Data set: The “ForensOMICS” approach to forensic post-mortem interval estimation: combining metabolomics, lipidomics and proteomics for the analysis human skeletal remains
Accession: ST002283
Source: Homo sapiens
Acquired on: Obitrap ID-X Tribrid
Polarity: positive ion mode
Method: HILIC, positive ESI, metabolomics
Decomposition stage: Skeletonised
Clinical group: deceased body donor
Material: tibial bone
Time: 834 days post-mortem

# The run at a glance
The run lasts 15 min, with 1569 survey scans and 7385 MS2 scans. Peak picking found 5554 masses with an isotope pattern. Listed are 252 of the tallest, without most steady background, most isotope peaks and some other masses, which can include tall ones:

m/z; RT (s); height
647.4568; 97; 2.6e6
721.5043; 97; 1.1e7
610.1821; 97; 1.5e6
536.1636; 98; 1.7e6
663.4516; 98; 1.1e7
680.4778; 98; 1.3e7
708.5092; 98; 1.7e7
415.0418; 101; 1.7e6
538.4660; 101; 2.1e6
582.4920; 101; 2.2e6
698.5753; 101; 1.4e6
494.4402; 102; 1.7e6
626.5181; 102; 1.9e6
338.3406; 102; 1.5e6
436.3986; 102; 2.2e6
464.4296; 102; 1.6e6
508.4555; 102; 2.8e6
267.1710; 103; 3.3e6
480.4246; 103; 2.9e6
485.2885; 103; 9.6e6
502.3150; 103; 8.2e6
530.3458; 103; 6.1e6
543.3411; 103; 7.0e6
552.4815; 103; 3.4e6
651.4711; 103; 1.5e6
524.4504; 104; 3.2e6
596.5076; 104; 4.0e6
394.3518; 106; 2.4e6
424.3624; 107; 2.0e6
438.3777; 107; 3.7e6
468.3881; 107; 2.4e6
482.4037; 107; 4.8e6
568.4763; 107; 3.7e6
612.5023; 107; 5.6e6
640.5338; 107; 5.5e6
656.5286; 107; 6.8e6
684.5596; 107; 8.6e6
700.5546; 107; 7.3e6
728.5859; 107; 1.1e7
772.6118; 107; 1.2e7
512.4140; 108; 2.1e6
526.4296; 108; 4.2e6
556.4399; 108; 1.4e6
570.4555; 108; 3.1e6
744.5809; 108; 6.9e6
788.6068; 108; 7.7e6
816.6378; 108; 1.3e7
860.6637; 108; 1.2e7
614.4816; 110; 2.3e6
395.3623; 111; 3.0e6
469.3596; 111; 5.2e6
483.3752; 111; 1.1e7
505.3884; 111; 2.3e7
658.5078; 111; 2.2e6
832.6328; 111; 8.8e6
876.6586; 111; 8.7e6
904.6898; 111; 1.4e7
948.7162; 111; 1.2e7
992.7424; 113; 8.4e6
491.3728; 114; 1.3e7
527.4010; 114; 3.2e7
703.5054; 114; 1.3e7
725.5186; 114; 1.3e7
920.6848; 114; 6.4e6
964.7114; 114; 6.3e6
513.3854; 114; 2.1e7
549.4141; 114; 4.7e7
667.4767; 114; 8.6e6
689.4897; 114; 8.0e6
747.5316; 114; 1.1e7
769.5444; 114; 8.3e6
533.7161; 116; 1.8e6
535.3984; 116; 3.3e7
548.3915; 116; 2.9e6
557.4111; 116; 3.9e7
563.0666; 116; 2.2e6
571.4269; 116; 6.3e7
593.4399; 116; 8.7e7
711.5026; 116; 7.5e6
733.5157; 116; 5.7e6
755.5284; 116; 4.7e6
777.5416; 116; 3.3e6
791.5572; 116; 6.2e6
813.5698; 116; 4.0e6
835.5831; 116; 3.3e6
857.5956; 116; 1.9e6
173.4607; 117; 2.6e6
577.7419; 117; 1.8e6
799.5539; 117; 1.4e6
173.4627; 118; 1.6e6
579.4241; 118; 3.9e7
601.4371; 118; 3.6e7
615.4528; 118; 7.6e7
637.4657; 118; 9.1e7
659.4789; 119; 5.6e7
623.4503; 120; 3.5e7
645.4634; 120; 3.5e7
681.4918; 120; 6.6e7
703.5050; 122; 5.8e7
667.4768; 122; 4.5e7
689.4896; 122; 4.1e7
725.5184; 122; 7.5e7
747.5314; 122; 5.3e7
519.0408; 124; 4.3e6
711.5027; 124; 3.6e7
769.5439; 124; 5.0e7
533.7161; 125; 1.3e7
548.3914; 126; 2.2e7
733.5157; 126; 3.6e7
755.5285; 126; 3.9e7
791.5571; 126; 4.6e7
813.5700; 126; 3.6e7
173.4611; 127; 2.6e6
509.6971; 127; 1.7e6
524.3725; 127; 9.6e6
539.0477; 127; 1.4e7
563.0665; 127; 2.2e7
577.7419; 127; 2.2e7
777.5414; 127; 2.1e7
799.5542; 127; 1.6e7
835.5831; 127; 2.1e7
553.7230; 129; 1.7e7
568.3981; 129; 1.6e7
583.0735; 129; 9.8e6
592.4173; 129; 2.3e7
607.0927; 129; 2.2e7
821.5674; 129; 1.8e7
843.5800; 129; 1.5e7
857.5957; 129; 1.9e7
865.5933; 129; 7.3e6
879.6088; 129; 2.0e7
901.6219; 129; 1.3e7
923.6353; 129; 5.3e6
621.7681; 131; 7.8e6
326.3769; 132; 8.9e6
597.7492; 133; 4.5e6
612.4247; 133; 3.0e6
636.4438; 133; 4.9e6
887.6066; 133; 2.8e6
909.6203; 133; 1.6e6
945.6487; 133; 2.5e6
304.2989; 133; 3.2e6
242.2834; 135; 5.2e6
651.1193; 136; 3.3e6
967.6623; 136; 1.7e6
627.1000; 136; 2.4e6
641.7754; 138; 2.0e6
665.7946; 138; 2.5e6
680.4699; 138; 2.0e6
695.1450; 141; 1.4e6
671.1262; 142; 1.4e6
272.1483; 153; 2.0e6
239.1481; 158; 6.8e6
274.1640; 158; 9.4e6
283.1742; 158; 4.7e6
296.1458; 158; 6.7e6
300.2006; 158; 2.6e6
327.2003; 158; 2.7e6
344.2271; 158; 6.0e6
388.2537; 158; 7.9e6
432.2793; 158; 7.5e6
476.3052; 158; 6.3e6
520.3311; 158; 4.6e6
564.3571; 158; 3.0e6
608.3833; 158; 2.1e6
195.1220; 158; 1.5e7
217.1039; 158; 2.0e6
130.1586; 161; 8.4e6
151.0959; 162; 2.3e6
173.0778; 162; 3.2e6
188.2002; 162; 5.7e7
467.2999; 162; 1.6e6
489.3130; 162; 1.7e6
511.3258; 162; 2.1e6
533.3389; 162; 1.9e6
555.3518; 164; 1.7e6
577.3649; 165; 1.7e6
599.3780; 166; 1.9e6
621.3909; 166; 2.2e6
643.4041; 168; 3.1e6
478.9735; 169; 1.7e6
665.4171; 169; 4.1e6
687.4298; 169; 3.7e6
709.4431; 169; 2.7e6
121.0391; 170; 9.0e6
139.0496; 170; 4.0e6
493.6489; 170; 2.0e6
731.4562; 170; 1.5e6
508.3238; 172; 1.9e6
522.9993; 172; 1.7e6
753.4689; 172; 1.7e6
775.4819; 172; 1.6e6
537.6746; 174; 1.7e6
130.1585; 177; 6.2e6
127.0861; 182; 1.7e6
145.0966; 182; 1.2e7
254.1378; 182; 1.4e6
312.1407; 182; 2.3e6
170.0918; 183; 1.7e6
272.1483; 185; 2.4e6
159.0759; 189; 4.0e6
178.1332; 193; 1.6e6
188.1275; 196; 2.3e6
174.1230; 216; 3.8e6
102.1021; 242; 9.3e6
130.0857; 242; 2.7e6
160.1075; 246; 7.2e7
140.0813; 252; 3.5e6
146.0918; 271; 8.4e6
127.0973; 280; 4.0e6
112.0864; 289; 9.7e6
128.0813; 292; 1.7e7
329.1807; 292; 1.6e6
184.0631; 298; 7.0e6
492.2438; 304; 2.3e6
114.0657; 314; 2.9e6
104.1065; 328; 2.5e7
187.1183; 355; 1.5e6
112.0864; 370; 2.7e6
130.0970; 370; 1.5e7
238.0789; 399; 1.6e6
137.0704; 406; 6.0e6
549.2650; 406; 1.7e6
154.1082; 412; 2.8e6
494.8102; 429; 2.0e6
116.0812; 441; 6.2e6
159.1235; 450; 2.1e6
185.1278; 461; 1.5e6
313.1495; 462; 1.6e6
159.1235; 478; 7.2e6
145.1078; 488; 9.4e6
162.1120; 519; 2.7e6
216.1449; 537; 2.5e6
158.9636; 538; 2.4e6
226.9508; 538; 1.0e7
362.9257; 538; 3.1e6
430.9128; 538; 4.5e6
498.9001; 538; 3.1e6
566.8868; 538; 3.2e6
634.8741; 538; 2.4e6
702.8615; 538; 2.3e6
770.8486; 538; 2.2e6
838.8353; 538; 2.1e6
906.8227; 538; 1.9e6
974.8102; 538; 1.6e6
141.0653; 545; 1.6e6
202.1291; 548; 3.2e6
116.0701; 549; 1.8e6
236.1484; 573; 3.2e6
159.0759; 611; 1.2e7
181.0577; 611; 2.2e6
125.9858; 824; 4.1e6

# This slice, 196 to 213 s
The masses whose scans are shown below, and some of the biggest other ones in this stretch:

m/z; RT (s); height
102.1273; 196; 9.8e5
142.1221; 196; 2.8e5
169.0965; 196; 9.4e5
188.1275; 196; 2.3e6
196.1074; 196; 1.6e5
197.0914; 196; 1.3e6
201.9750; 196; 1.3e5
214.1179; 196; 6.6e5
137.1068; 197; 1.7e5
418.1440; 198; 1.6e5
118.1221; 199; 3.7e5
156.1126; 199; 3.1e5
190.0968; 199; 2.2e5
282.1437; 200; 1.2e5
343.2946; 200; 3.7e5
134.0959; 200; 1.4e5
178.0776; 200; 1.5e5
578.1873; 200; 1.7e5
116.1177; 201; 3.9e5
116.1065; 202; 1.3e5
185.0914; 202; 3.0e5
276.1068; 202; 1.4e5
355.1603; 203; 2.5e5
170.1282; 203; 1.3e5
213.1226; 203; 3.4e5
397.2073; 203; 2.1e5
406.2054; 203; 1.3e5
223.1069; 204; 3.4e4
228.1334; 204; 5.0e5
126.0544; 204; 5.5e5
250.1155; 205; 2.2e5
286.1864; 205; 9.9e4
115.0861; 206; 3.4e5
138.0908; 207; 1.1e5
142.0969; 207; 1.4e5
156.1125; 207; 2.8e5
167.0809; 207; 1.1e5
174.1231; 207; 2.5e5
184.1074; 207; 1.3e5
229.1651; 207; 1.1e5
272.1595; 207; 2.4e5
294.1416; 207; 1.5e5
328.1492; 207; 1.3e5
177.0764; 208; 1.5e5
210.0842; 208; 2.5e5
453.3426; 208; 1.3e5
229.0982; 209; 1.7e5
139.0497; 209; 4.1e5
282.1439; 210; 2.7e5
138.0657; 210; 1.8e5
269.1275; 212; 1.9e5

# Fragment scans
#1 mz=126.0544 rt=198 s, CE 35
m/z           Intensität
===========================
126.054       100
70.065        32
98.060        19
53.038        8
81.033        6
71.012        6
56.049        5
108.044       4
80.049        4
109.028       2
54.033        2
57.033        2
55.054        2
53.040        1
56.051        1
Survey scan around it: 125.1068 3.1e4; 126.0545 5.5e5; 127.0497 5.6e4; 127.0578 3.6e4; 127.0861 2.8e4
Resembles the [M+H-H2O]+ spectrum of 3-Methylglutaconic acid (CC(=CC(=O)O)CC(=O)O, m/z 127.0390); the precursor differs by +HN -O. That gives C6H8NO2+. The link is tentative.
Fragment ions: m/z 53.038 C4H5+ (loss of C2H3NO2) | m/z 56.049 C3H6N+ (loss of C3H2O2) | m/z 57.033 C3H5O+ (loss of C3H3NO) | m/z 70.065 C4H8N+ (loss of C2O2) | m/z 80.049 C5H6N+ (loss of CH2O2) | m/z 81.033 C5H5O+ (loss of CH3NO) | m/z 98.060 C5H8NO+ (loss of CO) | m/z 108.044 C6H6NO+ (loss of H2O) | m/z 109.028 C6H5O2+ (loss of NH3) | m/z 126.054 C6H8NO2+ precursor

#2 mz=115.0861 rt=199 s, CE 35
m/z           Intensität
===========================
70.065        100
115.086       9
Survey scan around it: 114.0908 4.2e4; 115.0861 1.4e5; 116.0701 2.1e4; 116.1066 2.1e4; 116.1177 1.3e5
The ion is C5H11N2O+. (p = 1.00). Class: Carboxylic acids and derivatives.
Fragment ions: m/z 70.065 C4H8N+ (loss of CH3NO) | m/z 115.086 C5H11N2O+ precursor

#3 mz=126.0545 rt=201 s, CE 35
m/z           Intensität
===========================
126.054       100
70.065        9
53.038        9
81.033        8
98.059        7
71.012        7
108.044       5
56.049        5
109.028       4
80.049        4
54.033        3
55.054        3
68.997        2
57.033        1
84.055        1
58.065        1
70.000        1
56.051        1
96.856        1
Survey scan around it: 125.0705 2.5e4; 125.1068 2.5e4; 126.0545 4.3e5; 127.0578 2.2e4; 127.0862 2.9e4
The ion is C6H8NO2+. (p = 1.00).
Fragment ions: m/z 53.038 C4H5+ (loss of C2H3NO2) | m/z 54.033 C3H4N+ (loss of C3H4O2) | m/z 55.054 C4H7+ (loss of C2HNO2) | m/z 56.049 C3H6N+ (loss of C3H2O2) | m/z 57.033 C3H5O+ (loss of C3H3NO) | m/z 68.997 C3HO2+ (loss of C3H7N) | m/z 70.065 C4H8N+ (loss of C2O2) | m/z 71.012 C3H3O2+ (loss of C3H5N) | m/z 80.049 C5H6N+ (loss of CH2O2) | m/z 81.033 C5H5O+ (loss of CH3NO) | m/z 98.059 C5H8NO+ (loss of CO) | m/z 108.044 C6H6NO+ (loss of H2O) | m/z 109.028 C6H5O2+ (loss of NH3) | m/z 126.054 C6H8NO2+ precursor

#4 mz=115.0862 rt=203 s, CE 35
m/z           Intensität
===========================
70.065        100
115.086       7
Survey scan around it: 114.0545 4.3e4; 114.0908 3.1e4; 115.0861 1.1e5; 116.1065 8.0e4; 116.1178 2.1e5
C5H11N2O+; most likely C5H10N2O as [M+H]+. No structure assigned. (p = 0.78). Class: Carboxylic acids and derivatives. This scan alone may not settle the call.
Possible structures for C5H10N2O [M+H]+ (probability): prolinamide, NC(=O)C1CCCN1 (0.29) | other (0.71)
Fragment ions: m/z 70.065 C4H8N+ (loss of CH3NO) | m/z 115.086 C5H11N2O+ precursor

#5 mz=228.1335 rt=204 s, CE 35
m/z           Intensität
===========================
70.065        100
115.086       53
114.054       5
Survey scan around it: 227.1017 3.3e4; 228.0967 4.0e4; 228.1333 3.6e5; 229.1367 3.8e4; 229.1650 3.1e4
[M+H]+ of C10H17N3O3; a weak lead is 1-[2-(propanoylamino)acetyl]pyrrolidine-2-carboxamide, CCC(=O)NCC(=O)N1CCCC1C(N)=O or something close to it. (p = 0.51). Class: Carboxylic acids and derivatives.
Fragment ions: m/z 70.065 C4H8N+ | m/z 114.054 C5H8NO2+ | m/z 115.086 C5H11N2O+

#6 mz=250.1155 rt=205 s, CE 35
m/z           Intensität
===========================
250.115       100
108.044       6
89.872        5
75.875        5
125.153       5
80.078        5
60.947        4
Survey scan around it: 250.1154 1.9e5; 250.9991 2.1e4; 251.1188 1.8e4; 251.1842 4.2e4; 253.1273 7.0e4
The ion is C10H17N3NaO3+. This ion alone may not settle the call.

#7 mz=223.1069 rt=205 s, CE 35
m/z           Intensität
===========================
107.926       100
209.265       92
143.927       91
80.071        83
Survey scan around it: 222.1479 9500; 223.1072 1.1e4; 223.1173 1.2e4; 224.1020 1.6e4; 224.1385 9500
Ion formula probably C11H15N2O3+. Much of the strong signal is not assigned to this ion. The spectrum may be mixed.

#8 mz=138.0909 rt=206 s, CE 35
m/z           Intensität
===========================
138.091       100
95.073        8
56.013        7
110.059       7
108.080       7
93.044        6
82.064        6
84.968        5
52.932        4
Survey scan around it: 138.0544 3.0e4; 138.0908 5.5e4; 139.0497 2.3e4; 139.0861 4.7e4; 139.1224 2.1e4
The ion is C8H12NO+. (p = 0.94).
Possible structures for C8H11NO [M+H]+ (probability): o-phenetidine, CCOc1ccccc1N (0.05) | p-phenetidine, CCOc1ccc(N)cc1 (0.04) | CC1C(=O)C2C1C=CN2C (in silico) (0.03) | other (0.88)
Fragment ions: m/z 56.013 C2H2NO+ (loss of C6H10) | m/z 82.064 C5H8N+ (loss of C3H4O) | m/z 108.080 C7H10N+ (loss of CH2O) | m/z 110.059 C6H8NO+ (loss of C2H4) | m/z 138.091 C8H12NO+ precursor

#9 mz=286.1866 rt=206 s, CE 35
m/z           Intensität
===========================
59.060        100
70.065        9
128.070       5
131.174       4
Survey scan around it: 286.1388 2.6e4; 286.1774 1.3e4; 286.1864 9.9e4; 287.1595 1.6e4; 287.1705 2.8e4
Ion formula probably C12H24N5O3+. (p = 0.76).
Fragment ions: m/z 59.060 C2H7N2+ | m/z 70.065 C4H8N+ | m/z 128.070 C6H10NO2+

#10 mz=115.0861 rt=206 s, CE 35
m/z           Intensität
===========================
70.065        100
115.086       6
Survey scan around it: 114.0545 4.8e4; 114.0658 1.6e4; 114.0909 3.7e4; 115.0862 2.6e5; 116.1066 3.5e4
C5H11N2O+; most likely C5H10N2O as [M+H]+. No structure assigned. This scan alone may not settle the call. (p = 0.71).
Possible structures for C5H10N2O [M+H]+ (probability): prolinamide, NC(=O)C1CCCN1 (0.10) | 3-aminopiperidin-2-one, NC1CCCNC1=O (0.04) | other (0.86)
Fragment ions: m/z 70.065 C4H8N+ (loss of CH3NO) | m/z 115.086 C5H11N2O+ precursor

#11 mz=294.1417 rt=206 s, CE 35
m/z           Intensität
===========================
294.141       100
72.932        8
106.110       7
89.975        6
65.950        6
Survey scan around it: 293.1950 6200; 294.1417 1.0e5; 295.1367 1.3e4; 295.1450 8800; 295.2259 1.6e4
The ion is C12H21N3NaO4+. This ion alone may not settle the call.

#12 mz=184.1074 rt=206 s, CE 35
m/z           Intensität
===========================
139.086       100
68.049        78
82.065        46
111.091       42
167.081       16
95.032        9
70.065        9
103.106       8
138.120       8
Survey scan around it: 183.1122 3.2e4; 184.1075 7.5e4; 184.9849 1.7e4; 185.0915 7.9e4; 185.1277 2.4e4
C8H14N3O2+; most likely C8H13N3O2 as [M+H]+. No structure assigned. (p = 0.96). Class: Carboxylic acids and derivatives.
Fragment ions: m/z 68.049 C4H6N+ | m/z 70.065 C4H8N+ | m/z 82.065 C5H8N+ | m/z 111.091 C6H11N2+ (loss of C2H3NO2) | m/z 139.086 C7H11N2O+ (loss of CH3NO) | m/z 167.081 C8H11N2O2+ (loss of NH3)

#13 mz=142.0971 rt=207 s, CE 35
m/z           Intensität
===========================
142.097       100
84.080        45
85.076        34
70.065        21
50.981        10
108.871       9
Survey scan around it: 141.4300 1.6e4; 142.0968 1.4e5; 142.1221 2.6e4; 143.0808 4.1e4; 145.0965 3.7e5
C6H12N3O+; most likely C6H11N3O as [M+H]+. No structure assigned. (p = 0.79).
Possible structures for C6H11N3O [M+H]+ (probability): 3-propan-2-yl-2,5-dihydro-1H-1,2,4-triazin-6-one, CC(C)C1=NCC(=O)NN1 (0.15) | 1-oxa-2,8,10-triazaspiro[4.5]dec-2-ene, C1=NOC2(C1)CCNCN2 (0.08) | 1,2,3,4,4a,6,7,7a-octahydropyrrolo[3,4-b]pyrazin-5-one, O=C1NCC2NCCNC12 (0.04) | other (0.73)
Fragment ions: m/z 70.065 C4H8N+ (loss of C2H4N2O) | m/z 84.080 C5H10N+ (loss of CH2N2O) | m/z 85.076 C4H9N2+ (loss of C2H3NO) | m/z 142.097 C6H12N3O+ precursor

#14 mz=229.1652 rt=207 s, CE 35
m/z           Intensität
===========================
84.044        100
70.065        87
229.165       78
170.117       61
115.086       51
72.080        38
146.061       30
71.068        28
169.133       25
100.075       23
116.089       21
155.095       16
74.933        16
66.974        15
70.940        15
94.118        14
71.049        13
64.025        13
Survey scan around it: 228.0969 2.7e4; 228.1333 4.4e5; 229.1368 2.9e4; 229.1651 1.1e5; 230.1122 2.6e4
Ion formula probably C10H21N4O2+. This ion alone may not settle the call. (p = 0.68).
Fragment ions: m/z 70.065 C4H8N+ | m/z 71.049 C4H7O+ | m/z 72.080 C4H10N+ | m/z 84.044 C4H6NO+ | m/z 100.075 C5H10NO+ | m/z 115.086 C5H11N2O+ | m/z 169.133 C9H17N2O+ (loss of CH4N2O) | m/z 170.117 C9H16NO2+ (loss of CH5N3) | m/z 229.165 C10H21N4O2+ precursor

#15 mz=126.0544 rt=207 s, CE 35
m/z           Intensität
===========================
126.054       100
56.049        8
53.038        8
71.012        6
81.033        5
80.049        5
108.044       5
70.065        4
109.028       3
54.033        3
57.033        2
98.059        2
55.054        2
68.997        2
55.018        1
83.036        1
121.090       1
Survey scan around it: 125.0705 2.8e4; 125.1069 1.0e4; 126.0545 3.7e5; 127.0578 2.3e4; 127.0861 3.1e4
The ion is C6H8NO2+. (p = 1.00).
Fragment ions: m/z 53.038 C4H5+ (loss of C2H3NO2) | m/z 54.033 C3H4N+ (loss of C3H4O2) | m/z 55.018 C3H3O+ (loss of C3H5NO) | m/z 55.054 C4H7+ (loss of C2HNO2) | m/z 56.049 C3H6N+ (loss of C3H2O2) | m/z 57.033 C3H5O+ (loss of C3H3NO) | m/z 68.997 C3HO2+ (loss of C3H7N) | m/z 70.065 C4H8N+ (loss of C2O2) | m/z 71.012 C3H3O2+ (loss of C3H5N) | m/z 80.049 C5H6N+ (loss of CH2O2) | m/z 81.033 C5H5O+ (loss of CH3NO) | m/z 98.059 C5H8NO+ (loss of CO) | m/z 108.044 C6H6NO+ (loss of H2O) | m/z 109.028 C6H5O2+ (loss of NH3) | m/z 126.054 C6H8NO2+ precursor

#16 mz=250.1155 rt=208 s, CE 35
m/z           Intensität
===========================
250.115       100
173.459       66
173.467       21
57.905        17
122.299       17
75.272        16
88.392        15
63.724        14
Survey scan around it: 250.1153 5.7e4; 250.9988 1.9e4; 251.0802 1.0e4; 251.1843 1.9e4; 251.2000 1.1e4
The ion is C10H17N3NaO3+. This ion alone may not settle the call. Much of the strong signal is not assigned to this ion.

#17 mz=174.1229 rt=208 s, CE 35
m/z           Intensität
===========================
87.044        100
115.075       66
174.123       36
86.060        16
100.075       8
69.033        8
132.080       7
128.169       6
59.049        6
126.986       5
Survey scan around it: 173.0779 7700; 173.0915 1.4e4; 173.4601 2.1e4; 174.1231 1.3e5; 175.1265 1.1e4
C7H16N3O2+; most likely C7H15N3O2 as [M+H]+. No structure assigned. (p = 0.96). Class: Carboxylic acids and derivatives.
Possible structures for C7H15N3O2 [M+H]+ (probability): ethyl 4-(diaminomethylideneamino)butanoate, CCOC(=O)CCCNC(=N)N (in silico) (0.17) | other (0.83)
Fragment ions: m/z 59.049 C3H7O+ | m/z 69.033 C4H5O+ | m/z 86.060 C4H8NO+ (loss of C3H8N2O) | m/z 87.044 C4H7O2+ (loss of C3H9N3) | m/z 100.075 C5H10NO+ (loss of C2H6N2O) | m/z 115.075 C6H11O2+ (loss of CH5N3) | m/z 174.123 C7H16N3O2+ precursor

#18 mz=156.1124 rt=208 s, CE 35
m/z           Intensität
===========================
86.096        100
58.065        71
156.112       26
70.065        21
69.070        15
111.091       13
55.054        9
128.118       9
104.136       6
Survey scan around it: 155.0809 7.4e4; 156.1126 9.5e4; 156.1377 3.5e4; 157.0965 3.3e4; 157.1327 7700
The ion is C7H14N3O+. (p = 1.00).
Fragment ions: m/z 55.054 C4H7+ | m/z 58.065 C3H8N+ (loss of C4H6N2O) | m/z 69.070 C5H9+ (loss of C2H5N3O) | m/z 70.065 C4H8N+ (loss of C3H6N2O) | m/z 86.096 C5H12N+ (loss of C2H2N2O) | m/z 111.091 C6H11N2+ (loss of CH3NO) | m/z 128.118 C6H14N3+ (loss of CO) | m/z 156.112 C7H14N3O+ precursor

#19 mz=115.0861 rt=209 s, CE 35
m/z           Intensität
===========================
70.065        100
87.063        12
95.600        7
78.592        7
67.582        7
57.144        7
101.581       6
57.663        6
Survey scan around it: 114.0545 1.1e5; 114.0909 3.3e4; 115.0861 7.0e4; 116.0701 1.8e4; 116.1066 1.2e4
The ion is C5H11N2O+. Possibly formed in the source. (p = 1.00).
Fragment ions: m/z 70.065 C4H8N+ (loss of CH3NO)

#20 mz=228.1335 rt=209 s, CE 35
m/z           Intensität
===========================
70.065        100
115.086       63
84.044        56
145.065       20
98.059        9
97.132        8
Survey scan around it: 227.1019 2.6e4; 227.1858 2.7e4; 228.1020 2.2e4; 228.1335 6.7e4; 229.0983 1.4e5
C10H18N3O3+; most likely C10H17N3O3 as [M+H]+. No structure assigned. (p = 0.96). Class: Carboxylic acids and derivatives.
Possible structures for C10H17N3O3 [M+H]+ (probability): 1-[2-(propanoylamino)acetyl]pyrrolidine-2-carboxamide, CCC(=O)NCC(=O)N1CCCC1C(N)=O (0.51) | other (0.49)
Fragment ions: m/z 70.065 C4H8N+ | m/z 84.044 C4H6NO+ | m/z 98.059 C5H8NO+ | m/z 115.086 C5H11N2O+

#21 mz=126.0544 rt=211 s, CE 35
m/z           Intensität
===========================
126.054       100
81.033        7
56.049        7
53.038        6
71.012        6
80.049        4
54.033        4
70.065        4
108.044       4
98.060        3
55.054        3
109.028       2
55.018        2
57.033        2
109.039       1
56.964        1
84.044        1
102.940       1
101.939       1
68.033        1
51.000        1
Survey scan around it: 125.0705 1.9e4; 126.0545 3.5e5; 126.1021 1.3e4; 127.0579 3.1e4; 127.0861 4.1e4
C6H8NO2+; most likely C6H7NO2 as [M+H]+. No structure assigned. (p = 0.98).
Possible structures for C6H7NO2 [M+H]+ (probability): 2-methyl-4H-1,4-oxazepin-5-one, CC1=CNC(=O)C=CO1 (0.06) | Cc1occc(=O)c1N (in silico) (0.04) | Cc1c(N)occc1=O (in silico) (0.03) | other (0.87)
Fragment ions: m/z 53.038 C4H5+ (loss of C2H3NO2) | m/z 54.033 C3H4N+ (loss of C3H4O2) | m/z 55.018 C3H3O+ (loss of C3H5NO) | m/z 55.054 C4H7+ (loss of C2HNO2) | m/z 56.049 C3H6N+ (loss of C3H2O2) | m/z 57.033 C3H5O+ (loss of C3H3NO) | m/z 70.065 C4H8N+ (loss of C2O2) | m/z 71.012 C3H3O2+ (loss of C3H5N) | m/z 80.049 C5H6N+ (loss of CH2O2) | m/z 81.033 C5H5O+ (loss of CH3NO) | m/z 84.044 C4H6NO+ (loss of C2H2O) | m/z 98.060 C5H8NO+ (loss of CO) | m/z 108.044 C6H6NO+ (loss of H2O) | m/z 109.028 C6H5O2+ (loss of NH3) | m/z 126.054 C6H8NO2+ precursor

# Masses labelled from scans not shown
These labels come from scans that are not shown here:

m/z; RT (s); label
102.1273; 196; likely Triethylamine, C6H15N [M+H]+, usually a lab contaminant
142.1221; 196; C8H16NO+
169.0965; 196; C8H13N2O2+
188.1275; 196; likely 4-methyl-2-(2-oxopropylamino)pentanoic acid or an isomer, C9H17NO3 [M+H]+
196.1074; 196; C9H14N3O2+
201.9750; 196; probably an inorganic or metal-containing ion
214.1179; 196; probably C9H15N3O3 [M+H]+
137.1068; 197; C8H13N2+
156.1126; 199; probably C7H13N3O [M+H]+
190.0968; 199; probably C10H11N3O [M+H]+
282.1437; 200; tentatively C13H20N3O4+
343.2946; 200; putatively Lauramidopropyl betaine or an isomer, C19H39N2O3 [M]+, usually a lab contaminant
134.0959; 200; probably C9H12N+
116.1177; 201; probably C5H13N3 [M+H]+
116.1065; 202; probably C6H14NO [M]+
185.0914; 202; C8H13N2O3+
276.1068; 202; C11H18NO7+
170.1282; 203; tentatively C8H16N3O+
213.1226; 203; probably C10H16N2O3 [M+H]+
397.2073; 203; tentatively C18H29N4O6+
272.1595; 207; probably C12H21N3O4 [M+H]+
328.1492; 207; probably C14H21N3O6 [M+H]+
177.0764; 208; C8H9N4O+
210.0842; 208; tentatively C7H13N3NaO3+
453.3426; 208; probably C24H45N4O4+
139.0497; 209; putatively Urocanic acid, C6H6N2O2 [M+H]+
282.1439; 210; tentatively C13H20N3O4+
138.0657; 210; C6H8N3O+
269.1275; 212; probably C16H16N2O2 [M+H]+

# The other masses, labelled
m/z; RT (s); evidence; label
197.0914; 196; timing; probably [M+H-NH3]+ of the molecule that gives 214.1179 (C9H15N3O3)
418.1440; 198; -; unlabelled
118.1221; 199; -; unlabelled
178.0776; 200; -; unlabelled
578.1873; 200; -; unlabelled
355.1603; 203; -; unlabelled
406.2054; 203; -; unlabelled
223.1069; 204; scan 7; tentatively C11H15N2O3+ (the spectrum may be mixed)
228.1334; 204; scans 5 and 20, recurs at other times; tentatively 1-[2-(propanoylamino)acetyl]pyrrolidine-2-carboxamide or an isomer, C10H17N3O3 [M+H]+ (perhaps background, or a peak's tail)
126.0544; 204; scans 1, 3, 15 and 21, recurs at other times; probably C6H7NO2 [M+H]+ (perhaps background, or a peak's tail)
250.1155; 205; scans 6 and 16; probably C10H17N3NaO3+
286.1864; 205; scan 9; tentatively C12H24N5O3+
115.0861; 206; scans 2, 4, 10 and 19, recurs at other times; probably C5H10N2O [M+H]+ (perhaps background, or a peak's tail)
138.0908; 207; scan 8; C8H12NO+
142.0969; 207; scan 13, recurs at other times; probably C6H11N3O [M+H]+ (perhaps background, or a peak's tail)
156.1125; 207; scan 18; C7H14N3O+
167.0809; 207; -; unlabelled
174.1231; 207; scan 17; probably C7H15N3O2 [M+H]+
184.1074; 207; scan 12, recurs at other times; probably C8H13N3O2 [M+H]+ (perhaps background, or a peak's tail)
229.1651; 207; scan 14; tentatively C10H21N4O2+
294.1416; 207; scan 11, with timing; probably [M+Na]+ of the molecule that gives 272.1595 (C12H21N3O4)
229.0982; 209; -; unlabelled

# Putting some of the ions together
- At 196 s, 2 masses probably come from one molecule, C9H15N3O3: 214.1179 [M+H]+ and 197.0914 [M+H-NH3]+.
- At 207 s, 2 masses probably come from one molecule, C12H21N3O4: 272.1595 [M+H]+ and 294.1416 [M+Na]+.